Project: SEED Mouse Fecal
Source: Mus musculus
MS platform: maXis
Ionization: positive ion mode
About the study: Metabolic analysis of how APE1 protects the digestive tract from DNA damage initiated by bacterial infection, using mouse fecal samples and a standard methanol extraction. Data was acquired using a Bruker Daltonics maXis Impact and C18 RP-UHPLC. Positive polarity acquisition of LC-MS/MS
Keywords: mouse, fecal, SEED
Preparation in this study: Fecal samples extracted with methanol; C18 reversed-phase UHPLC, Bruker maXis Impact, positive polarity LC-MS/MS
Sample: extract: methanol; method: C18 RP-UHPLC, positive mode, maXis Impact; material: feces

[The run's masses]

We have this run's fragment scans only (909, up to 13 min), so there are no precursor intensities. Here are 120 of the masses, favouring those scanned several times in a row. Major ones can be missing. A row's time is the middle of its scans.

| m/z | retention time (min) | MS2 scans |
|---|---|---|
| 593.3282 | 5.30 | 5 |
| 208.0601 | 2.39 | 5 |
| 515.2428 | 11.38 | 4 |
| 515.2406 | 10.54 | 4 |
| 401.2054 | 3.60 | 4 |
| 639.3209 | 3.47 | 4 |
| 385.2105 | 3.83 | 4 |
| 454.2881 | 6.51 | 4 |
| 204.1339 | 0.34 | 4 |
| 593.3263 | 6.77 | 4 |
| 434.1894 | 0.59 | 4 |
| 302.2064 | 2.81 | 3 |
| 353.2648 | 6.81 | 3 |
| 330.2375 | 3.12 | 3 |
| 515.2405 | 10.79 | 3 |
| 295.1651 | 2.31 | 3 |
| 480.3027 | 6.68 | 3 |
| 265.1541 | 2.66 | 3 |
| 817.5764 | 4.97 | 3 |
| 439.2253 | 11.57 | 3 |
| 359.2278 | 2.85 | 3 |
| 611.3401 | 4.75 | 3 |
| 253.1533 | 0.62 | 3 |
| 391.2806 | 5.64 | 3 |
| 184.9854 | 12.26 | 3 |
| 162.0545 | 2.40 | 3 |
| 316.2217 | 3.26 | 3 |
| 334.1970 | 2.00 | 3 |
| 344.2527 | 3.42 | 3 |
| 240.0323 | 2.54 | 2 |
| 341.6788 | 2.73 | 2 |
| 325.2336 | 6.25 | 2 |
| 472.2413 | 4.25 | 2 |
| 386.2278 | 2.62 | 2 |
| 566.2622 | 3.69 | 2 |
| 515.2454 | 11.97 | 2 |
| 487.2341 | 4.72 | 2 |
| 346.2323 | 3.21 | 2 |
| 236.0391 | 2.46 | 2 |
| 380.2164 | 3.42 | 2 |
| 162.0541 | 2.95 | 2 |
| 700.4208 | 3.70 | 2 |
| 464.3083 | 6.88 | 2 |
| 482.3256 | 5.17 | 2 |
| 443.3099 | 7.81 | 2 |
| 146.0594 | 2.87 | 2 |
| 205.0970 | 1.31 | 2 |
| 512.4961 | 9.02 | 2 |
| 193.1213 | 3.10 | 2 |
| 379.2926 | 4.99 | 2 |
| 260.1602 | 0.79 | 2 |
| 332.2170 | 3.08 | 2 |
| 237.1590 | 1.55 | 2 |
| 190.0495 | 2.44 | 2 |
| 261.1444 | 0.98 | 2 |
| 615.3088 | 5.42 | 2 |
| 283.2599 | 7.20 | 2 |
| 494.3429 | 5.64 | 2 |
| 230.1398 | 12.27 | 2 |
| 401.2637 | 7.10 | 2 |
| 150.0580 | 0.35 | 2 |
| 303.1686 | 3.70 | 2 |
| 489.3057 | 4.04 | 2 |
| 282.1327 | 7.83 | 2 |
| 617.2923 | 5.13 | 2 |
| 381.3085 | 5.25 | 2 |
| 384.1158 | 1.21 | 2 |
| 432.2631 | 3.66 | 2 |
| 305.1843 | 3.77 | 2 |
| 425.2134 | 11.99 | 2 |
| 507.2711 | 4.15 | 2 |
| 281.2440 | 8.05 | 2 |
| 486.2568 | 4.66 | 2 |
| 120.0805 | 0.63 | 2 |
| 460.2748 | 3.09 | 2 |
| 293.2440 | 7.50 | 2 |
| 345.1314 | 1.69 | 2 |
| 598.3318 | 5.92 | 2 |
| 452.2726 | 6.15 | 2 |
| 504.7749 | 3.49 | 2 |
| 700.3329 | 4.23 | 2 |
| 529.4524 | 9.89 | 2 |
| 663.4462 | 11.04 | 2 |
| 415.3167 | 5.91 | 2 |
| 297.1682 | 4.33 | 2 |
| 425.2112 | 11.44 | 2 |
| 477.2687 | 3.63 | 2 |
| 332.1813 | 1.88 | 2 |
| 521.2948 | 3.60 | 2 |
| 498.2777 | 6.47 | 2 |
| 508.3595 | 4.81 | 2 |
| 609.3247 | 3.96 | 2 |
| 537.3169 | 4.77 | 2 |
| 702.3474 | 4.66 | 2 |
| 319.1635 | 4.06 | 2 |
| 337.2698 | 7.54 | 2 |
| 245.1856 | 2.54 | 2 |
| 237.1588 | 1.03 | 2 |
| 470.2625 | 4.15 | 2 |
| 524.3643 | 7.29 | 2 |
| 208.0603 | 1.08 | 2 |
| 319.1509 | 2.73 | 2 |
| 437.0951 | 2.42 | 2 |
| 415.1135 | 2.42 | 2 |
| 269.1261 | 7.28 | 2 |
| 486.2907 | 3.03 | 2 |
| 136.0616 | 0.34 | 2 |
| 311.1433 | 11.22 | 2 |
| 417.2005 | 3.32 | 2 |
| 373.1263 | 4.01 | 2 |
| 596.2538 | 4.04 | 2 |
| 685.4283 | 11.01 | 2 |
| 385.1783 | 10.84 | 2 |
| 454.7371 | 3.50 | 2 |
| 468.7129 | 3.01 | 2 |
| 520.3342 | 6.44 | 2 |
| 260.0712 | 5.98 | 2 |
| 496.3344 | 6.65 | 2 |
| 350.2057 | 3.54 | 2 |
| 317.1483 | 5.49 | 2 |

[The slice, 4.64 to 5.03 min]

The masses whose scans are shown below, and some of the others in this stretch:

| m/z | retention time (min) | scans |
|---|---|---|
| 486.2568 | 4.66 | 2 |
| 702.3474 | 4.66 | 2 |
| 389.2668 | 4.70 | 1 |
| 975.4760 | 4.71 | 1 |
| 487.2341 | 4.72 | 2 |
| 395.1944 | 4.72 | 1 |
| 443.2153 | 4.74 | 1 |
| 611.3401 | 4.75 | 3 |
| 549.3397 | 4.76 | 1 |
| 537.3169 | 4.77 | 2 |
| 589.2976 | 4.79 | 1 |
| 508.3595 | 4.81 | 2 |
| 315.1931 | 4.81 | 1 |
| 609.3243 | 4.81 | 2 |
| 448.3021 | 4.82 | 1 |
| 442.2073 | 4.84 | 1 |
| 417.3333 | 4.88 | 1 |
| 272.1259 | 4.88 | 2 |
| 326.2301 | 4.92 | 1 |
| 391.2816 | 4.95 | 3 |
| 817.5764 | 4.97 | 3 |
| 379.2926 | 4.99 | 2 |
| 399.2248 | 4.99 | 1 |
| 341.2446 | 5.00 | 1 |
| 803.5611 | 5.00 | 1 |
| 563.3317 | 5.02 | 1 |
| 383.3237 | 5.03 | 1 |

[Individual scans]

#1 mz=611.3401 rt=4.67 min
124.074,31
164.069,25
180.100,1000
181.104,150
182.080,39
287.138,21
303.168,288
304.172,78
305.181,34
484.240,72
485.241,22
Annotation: C33H47N4O7+; most likely C33H46N4O7 as [M+H]+. No structure assigned.
Annotated peaks:
  180.100 C10H14NO2+
  303.168 C17H23N2O3+

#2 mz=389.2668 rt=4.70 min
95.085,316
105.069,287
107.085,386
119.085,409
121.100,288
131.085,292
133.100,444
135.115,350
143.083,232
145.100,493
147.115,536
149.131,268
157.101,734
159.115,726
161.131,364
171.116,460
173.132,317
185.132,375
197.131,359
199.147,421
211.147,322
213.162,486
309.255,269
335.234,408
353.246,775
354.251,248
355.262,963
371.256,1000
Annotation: The ion is C24H37O4+.
Annotated peaks:
  95.085 C7H11+
  105.069 C8H9+
  107.085 C8H11+
  119.085 C9H11+
  121.100 C9H13+
  131.085 C10H11+
  133.100 C10H13+
  135.115 C10H15+
  143.083 C11H11+
  145.100 C11H13+
  147.115 C11H15+
  149.131 C11H17+
  157.101 C12H13+
  159.115 C12H15+
  161.131 C12H17+
  171.116 C13H15+
  173.132 C13H17+
  185.132 C14H17+
  197.131 C15H17+
  199.147 C15H19+
  211.147 C16H19+
  213.162 C16H21+
  309.255 C23H33+ (CH4O4 lost)
  335.234 C24H31O+ (3 H2O lost)
  353.246 C24H33O2+ (2 H2O lost)
  371.256 C24H35O3+ (H2O lost)

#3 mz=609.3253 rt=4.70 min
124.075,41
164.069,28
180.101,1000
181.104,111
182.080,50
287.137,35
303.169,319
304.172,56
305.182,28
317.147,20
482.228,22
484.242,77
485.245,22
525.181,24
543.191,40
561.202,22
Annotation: C33H45N4O7+; most likely C33H44N4O7 as [M+H]+. No structure assigned.
Annotated peaks:
  124.075 C7H10NO+
  180.101 C10H14NO2+
  182.080 C9H12NO3+
  303.169 C17H23N2O3+

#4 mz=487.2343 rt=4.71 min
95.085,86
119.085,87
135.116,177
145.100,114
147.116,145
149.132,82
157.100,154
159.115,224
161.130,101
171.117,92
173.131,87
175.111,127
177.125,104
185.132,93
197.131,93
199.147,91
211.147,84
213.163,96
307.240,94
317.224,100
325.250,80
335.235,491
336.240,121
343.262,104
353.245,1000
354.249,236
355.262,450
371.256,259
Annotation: C24H39O8S+; most likely C24H38O8S as [M+H]+. No structure assigned.
Ranked candidates for C24H38O8S [M+H]+:
  CC(CCC(=O)O)C1CCC2C3C(=O)C(O)C4CC(OS(=O)(=O)O)CCC4(C)C3CCC12C (in silico), p=6%
  CC(CCC(=O)O)C1CCC2C3C(=O)C(OS(=O)(=O)O)C4CC(O)CCC4(C)C3CCC12C (in silico), p=4%
  none of these, p=90%
Annotated peaks:
  95.085 C7H11+
  119.085 C9H11+
  135.116 C10H15+
  145.100 C11H13+
  147.116 C11H15+
  149.132 C11H17+
  157.100 C12H13+
  159.115 C12H15+
  161.130 C12H17+
  173.131 C13H17+
  175.111 C12H15O+
  177.125 C12H17O+
  185.132 C14H17+
  197.131 C15H17+
  199.147 C15H19+
  211.147 C16H19+
  213.163 C16H21+
  307.240 C23H31+
  325.250 C23H33O+
  335.235 C21H35OS+
  353.245 C21H37O2S+
  355.262 C21H39O2S+
  371.256 C21H39O3S+

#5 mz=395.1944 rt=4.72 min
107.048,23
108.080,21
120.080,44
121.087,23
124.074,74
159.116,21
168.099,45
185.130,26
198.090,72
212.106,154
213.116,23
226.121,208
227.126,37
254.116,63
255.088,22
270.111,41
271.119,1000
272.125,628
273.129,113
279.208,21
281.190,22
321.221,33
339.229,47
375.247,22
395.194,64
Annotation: Ion formula probably C23H27N2O4+.
Annotated peaks:
  120.080 C8H10N+
  124.074 C7H10NO+
  168.099 C9H14NO2+
  198.090 C13H12NO+
  212.106 C14H14NO+
  226.121 C15H16NO+
  254.116 C16H16NO2+
  270.111 C16H16NO3+
  272.125 C16H18NO3+
  395.194 precursor

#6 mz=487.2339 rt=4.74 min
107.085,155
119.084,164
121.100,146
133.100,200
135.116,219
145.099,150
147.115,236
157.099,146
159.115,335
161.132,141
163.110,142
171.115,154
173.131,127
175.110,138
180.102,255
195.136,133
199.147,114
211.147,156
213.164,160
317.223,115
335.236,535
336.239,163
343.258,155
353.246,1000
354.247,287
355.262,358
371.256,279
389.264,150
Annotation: C24H39O8S+; most likely C24H38O8S as [M+H]+. No structure assigned.
Ranked candidates for C24H38O8S [M+H]+:
  CC(CCC(=O)O)C1CCC2C3C(=O)C(O)C4CC(OS(=O)(=O)O)CCC4(C)C3CCC12C (in silico), p=6%
  CC(CCC(=O)O)C1CCC2C3C(=O)C(OS(=O)(=O)O)C4CC(O)CCC4(C)C3CCC12C (in silico), p=4%
  none of these, p=90%
Annotated peaks:
  107.085 C8H11+
  119.084 C9H11+
  121.100 C9H13+
  133.100 C10H13+
  135.116 C10H15+
  145.099 C11H13+
  147.115 C11H15+
  157.099 C12H13+
  159.115 C12H15+
  161.132 C12H17+
  163.110 C11H15O+
  171.115 C13H15+
  173.131 C13H17+
  175.110 C12H15O+
  195.136 C12H19O2+
  199.147 C15H19+
  211.147 C16H19+
  335.236 C21H35OS+
  343.258 C23H35O2+
  353.246 C21H37O2S+
  355.262 C21H39O2S+
  371.256 C21H39O3S+
  389.264 C24H37O4+ (H2O4S lost)

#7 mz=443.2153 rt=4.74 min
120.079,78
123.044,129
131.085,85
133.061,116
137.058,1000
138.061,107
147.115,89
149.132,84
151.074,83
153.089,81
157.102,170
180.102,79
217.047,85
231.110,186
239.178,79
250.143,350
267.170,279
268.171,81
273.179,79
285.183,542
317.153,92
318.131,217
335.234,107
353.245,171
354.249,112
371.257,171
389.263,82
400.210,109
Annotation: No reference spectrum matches. Ranked ion formulas (unconfirmed): C24H31N2O6+ 0.15. Neutral losses: HNCO to 400.210.

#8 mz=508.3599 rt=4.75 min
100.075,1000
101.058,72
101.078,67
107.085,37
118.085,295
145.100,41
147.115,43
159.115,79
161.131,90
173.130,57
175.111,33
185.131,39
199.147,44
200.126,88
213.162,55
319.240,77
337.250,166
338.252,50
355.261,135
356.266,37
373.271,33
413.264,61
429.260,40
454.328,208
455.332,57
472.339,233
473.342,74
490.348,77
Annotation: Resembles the [M+H]+ spectrum of Thr-bMCA (CC(O)C(NC(=O)CCC(C)C1CCC2C3C(O)C(O)C4CC(O)CCC4(C)C3CCC12C)C(=O)O, m/z 510.3425); the precursor differs by +CH2 -O. Formula C29H49NO6, [M+H]+. The formula is firmer than the structure.
Annotated peaks:
  100.075 C5H10NO+
  118.085 C5H12NO2+
  145.100 C11H13+
  147.115 C11H15+
  159.115 C12H15+
  161.131 C12H17+
  173.130 C13H17+
  175.111 C12H15O+
  185.131 C14H17+
  199.147 C15H19+
  200.126 C10H18NO3+
  213.162 C16H21+
  454.328 C29H44NO3+ (3 H2O lost)
  472.339 C29H46NO4+ (2 H2O lost)

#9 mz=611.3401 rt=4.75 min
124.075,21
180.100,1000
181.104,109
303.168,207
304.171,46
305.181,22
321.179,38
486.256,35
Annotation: C33H47N4O7+; most likely C33H46N4O7 as [M+H]+. No structure assigned.
Annotated peaks:
  180.100 C10H14NO2+
  303.168 C17H23N2O3+

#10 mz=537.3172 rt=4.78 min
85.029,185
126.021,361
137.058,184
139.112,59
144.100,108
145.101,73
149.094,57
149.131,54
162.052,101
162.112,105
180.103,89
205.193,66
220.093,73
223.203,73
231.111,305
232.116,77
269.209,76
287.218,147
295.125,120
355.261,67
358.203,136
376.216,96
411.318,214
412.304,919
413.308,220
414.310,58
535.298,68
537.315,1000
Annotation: C25H49N2O8S+; most likely C25H48N2O8S as [M+H]+. No structure assigned.
Ranked candidates for C25H48N2O8S [M+H]+:
  C[N+](C)(C)CC(CC(=O)[O-])OC(=O)CCCCCCCCCCCCCCC(=O)NCCS(=O)(=O)O (in silico), p=22%
  none of these, p=78%
Annotated peaks:
  85.029 C4H5O2+
  126.021 C2H8NO3S+
  137.058 C8H9O2+
  139.112 C9H15O+
  144.100 C7H14NO2+
  145.101 C11H13+
  149.094 C10H13O+
  149.131 C11H17+
  162.052 C9H8NO2+
  162.112 C7H16NO3+
  180.103 C7H18NO2S+
  205.193 C15H25+
  220.093 C12H14NO3+
  223.203 C15H27O+
  231.111 C13H15N2O2+
  269.209 C16H29O3+
  287.218 C16H31O4+
  358.203 C18H32NO4S+
  376.216 C18H34NO5S+
  411.318 C23H43N2O4+
  412.304 C23H42NO5+
  537.315 precursor

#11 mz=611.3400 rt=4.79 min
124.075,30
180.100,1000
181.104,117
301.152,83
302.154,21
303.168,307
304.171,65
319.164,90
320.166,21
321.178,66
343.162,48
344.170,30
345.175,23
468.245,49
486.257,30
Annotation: C33H47N4O7+; most likely C33H46N4O7 as [M+H]+. No structure assigned.
Annotated peaks:
  180.100 C10H14NO2+

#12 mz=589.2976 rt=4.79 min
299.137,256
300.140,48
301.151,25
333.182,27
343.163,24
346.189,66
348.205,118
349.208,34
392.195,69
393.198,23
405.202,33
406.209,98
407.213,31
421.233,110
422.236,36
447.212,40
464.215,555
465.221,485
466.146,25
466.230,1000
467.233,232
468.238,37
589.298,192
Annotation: C33H41N4O6+; most likely C33H40N4O6 as [M+H]+. No structure assigned.
Ranked candidates for C33H40N4O6 [M+H]+:
  CC=C1C(=CC2=NC(=Cc3[nH]c(CC4NC(=O)C(CC)=C4C)c(C)c3CCC(=O)O)C(CCC(=O)O)=C2C)NC(=O)C1C (in silico), p=13%
  none of these, p=87%
Annotated peaks:
  299.137 C17H19N2O3+
  346.189 C22H24N3O+
  348.205 C22H26N3O+
  406.209 C24H28N3O3+
  447.212 C28H31O5+
  465.221 C28H33O6+
  589.298 precursor

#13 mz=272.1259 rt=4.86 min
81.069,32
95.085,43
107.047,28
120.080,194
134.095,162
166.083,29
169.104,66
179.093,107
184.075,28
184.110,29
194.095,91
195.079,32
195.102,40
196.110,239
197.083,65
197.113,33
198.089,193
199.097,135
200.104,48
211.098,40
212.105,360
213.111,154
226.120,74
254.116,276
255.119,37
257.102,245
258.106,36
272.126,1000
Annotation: C16H18NO3+; most likely C16H17NO3 as [M+H]+. No structure assigned. This scan alone may not settle the call.
Annotated peaks:
  81.069 C6H9+
  95.085 C7H11+
  107.047 C7H7O+
  120.080 C8H10N+
  134.095 C9H12N+
  166.083 C9H12NO2+
  184.075 C12H10NO+ (C4H8O2 lost)
  184.110 C13H14N+ (C3H4O3 lost)
  194.095 C14H12N+ (C2H6O3 lost)
  195.079 C14H11O+ (C2H7NO2 lost)
  195.102 C11H15O3+ (C5H3N lost)
  196.110 C14H14N+ (C2H4O3 lost)
  198.089 C13H12NO+ (C3H6O2 lost)
  200.104 C13H14NO+ (C3H4O2 lost)
  212.105 C14H14NO+ (C2H4O2 lost)
  226.120 C15H16NO+ (CH2O2 lost)
  254.116 C16H16NO2+ (H2O lost)
  272.126 precursor

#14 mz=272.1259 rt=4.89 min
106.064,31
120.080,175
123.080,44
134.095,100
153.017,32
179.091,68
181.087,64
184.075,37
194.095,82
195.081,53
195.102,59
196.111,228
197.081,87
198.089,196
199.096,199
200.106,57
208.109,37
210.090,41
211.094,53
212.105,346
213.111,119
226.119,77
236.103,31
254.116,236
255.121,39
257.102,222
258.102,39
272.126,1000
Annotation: C16H18NO3+; most likely C16H17NO3 as [M+H]+. No structure assigned. This scan alone may not settle the call.
Annotated peaks:
  106.064 C7H8N+
  120.080 C8H10N+
  123.080 C8H11O+
  134.095 C9H12N+
  184.075 C12H10NO+ (C4H8O2 lost)
  194.095 C14H12N+ (C2H6O3 lost)
  195.081 C14H11O+ (C2H7NO2 lost)
  195.102 C11H15O3+ (C5H3N lost)
  196.111 C14H14N+ (C2H4O3 lost)
  198.089 C13H12NO+ (C3H6O2 lost)
  200.106 C13H14NO+ (C3H4O2 lost)
  208.109 C15H14N+ (CH2O2 + H2O lost)
  210.090 C14H12NO+ (C2H6O2 lost)
  212.105 C14H14NO+ (C2H4O2 lost)
  226.119 C15H16NO+ (CH2O2 lost)
  236.103 C16H14NO+ (2 H2O lost)
  254.116 C16H16NO2+ (H2O lost)
  272.126 precursor

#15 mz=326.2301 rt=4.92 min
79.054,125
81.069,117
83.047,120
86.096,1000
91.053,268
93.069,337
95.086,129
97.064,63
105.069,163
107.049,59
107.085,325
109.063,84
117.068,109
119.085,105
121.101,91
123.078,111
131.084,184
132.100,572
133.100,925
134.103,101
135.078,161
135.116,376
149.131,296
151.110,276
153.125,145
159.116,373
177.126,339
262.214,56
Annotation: The ion is C18H32NO4+.
Ranked candidates for C18H31NO4 [M+H]+:
  N-<9,10-dihydrojasmonoyl>-(S)-isoleucine, CCCCCC1C(=O)CCC1CC(=O)NC(C(=O)O)C(C)CC, p=21%
  none of these, p=79%
Annotated peaks:
  79.054 C6H7+
  81.069 C6H9+
  83.047 C5H7O+
  86.096 C5H12N+
  91.053 C7H7+
  93.069 C7H9+
  95.086 C7H11+
  97.064 C6H9O+
  105.069 C8H9+
  107.049 C7H7O+
  107.085 C8H11+
  109.063 C7H9O+
  117.068 C9H9+
  119.085 C9H11+
  121.101 C9H13+
  123.078 C8H11O+
  131.084 C10H11+
  132.100 C6H14NO2+
  133.100 C10H13+
  135.078 C9H11O+
  135.116 C10H15+
  149.131 C11H17+
  151.110 C10H15O+
  153.125 C10H17O+
  159.116 C12H15+
  177.126 C12H17O+
  262.214 C17H28NO+ (CH2O2 + H2O lost)

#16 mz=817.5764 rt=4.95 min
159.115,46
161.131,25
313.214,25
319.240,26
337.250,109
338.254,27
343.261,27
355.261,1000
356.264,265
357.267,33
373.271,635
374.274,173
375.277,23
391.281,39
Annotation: The ion is C48H81O10+.
Annotated peaks:
  159.115 C12H15+
  337.250 C24H33O+
  355.261 C24H35O2+
  373.271 C24H37O3+

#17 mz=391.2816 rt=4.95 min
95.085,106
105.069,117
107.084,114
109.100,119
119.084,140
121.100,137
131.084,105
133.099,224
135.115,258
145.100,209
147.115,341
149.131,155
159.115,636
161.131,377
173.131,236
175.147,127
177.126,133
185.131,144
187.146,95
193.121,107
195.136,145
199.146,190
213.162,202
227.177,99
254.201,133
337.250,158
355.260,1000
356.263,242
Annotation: C24H39O4+; most likely C24H38O4 as [M+H]+. No structure assigned.
Ranked candidates:
  CC(CCC(=O)O)C1CCC2C3CC(=O)C4CC(O)CCC4(C)C3CCC12C as [M+H]+, p=16%
  3beta,7beta-Dihydroxychol-5-en-24-oic Acid, CC(CCC(=O)O)C1CCC2C3C(O)C=C4CC(O)CCC4(C)C3CCC12C as [M+H]+, p=6%
  Muricholic acid, CC(CCC(=O)O)C1CCC2C3C(O)C(O)C4CC(O)CCC4(C)C3CCC12C as [M+H-H2O]+, p=4%
  12alpha-hydroxy-3-oxo-5beta-cholan-24-oate, CC(CCC(=O)O)C1CCC2C3CCC4CC(=O)CCC4(C)C3CC(O)C12C as [M+H]+, p=4%
  none of these, p=70%
Annotated peaks:
  95.085 C7H11+
  105.069 C8H9+
  107.084 C8H11+
  109.100 C8H13+
  119.084 C9H11+
  121.100 C9H13+
  131.084 C10H11+
  133.099 C10H13+
  135.115 C10H15+
  145.100 C11H13+
  147.115 C11H15+
  149.131 C11H17+
  159.115 C12H15+
  161.131 C12H17+
  173.131 C13H17+
  175.147 C13H19+
  177.126 C12H17O+
  185.131 C14H17+
  187.146 C14H19+
  193.121 C12H17O2+
  195.136 C12H19O2+
  199.146 C15H19+
  213.162 C16H21+
  227.177 C17H23+
  337.250 C24H33O+ (3 H2O lost)
  355.260 C24H35O2+ (2 H2O lost)

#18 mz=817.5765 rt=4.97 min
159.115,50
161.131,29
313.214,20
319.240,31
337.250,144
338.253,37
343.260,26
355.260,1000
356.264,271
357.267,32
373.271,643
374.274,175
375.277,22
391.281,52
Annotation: The ion is C48H81O10+.
Annotated peaks:
  159.115 C12H15+
  337.250 C24H33O+
  355.260 C24H35O2+
  373.271 C24H37O3+
  391.281 C24H39O4+

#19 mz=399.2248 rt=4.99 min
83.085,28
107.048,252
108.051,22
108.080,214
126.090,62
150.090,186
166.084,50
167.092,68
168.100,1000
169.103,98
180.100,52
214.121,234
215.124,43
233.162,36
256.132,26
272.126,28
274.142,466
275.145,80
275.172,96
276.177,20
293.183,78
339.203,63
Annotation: C23H31N2O4+; most likely C23H30N2O4 as [M+H]+. No structure assigned.
Annotated peaks:
  107.048 C7H7O+
  108.080 C7H10N+
  126.090 C7H12NO+
  150.090 C9H12NO+
  166.084 C9H12NO2+
  168.100 C9H14NO2+
  180.100 C10H14NO2+
  214.121 C14H16NO+
  274.142 C16H20NO3+
  275.172 C16H23N2O2+
  293.183 C16H25N2O3+
  339.203 C21H27N2O2+ (C2H4O2 lost)

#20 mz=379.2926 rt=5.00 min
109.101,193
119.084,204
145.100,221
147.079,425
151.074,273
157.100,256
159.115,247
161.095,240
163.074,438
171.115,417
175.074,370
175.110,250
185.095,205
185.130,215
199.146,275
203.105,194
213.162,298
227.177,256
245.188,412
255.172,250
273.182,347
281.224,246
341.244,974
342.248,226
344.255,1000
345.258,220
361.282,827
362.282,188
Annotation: The ion is C22H39N2O3+. This scan alone may not settle the call.
Annotated peaks:
  109.101 C8H13+
  119.084 C9H11+
  145.100 C11H13+
  147.079 C10H11O+
  151.074 C9H11O2+
  157.100 C12H13+
  159.115 C12H15+
  161.095 C11H13O+
  163.074 C10H11O2+
  171.115 C13H15+
  175.074 C11H11O2+
  175.110 C12H15O+
  185.095 C13H13O+
  185.130 C14H17+
  199.146 C15H19+
  203.105 C13H15O2+
  245.188 C17H25O+
  281.224 C21H29+
  344.255 C22H34NO2+ (H2O + NH3 lost)
  361.282 C22H37N2O2+ (H2O lost)

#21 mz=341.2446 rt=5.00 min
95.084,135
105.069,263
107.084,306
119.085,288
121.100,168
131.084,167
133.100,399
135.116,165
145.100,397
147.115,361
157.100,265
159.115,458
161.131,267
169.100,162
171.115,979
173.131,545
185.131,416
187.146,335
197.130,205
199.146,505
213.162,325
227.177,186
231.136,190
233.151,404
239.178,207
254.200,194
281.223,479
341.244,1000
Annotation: The ion is C23H33O2+.
Annotated peaks:
  95.084 C7H11+
  105.069 C8H9+
  107.084 C8H11+
  119.085 C9H11+
  121.100 C9H13+
  131.084 C10H11+
  133.100 C10H13+
  135.116 C10H15+
  145.100 C11H13+
  147.115 C11H15+
  157.100 C12H13+
  159.115 C12H15+
  161.131 C12H17+
  169.100 C13H13+
  171.115 C13H15+
  173.131 C13H17+
  185.131 C14H17+
  187.146 C14H19+
  197.130 C15H17+
  199.146 C15H19+
  213.162 C16H21+
  227.177 C17H23+
  231.136 C15H19O2+
  233.151 C15H21O2+
  239.178 C18H23+
  281.223 C21H29+ (C2H4O2 lost)
  341.244 precursor

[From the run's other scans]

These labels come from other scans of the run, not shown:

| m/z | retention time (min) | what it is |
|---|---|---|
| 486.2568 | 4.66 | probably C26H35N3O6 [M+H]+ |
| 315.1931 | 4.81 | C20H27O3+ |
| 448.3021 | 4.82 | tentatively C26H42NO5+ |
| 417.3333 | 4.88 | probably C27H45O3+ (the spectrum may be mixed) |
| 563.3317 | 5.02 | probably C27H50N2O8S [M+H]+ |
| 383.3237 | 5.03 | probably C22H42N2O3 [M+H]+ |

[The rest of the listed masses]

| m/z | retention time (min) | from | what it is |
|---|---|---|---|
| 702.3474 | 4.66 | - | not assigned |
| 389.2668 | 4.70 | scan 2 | C24H37O4+ |
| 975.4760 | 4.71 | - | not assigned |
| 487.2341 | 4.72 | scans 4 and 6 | probably C24H38O8S [M+H]+ |
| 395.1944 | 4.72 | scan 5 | tentatively C23H27N2O4+ |
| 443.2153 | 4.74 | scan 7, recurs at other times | not assigned (perhaps background, or a peak's tail) |
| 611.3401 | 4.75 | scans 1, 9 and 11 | probably C33H46N4O7 [M+H]+ |
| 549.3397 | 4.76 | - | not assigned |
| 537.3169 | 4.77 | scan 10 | probably C25H48N2O8S [M+H]+ |
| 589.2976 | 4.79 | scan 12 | probably C33H40N4O6 [M+H]+ |
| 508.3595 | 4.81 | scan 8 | probably C29H49NO6 [M+H]+ |
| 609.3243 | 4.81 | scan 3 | probably C33H44N4O7 [M+H]+ |
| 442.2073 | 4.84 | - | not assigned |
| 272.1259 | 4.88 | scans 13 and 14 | probably C16H17NO3 [M+H]+ |
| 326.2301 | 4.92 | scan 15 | C18H32NO4+ |
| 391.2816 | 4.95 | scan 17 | probably C24H38O4 [M+H]+ |
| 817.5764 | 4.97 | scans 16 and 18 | C48H81O10+ |
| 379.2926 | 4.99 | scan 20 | probably C22H39N2O3+ |
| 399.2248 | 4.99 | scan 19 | probably C23H30N2O4 [M+H]+ |
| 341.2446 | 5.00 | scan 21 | C23H33O2+ |
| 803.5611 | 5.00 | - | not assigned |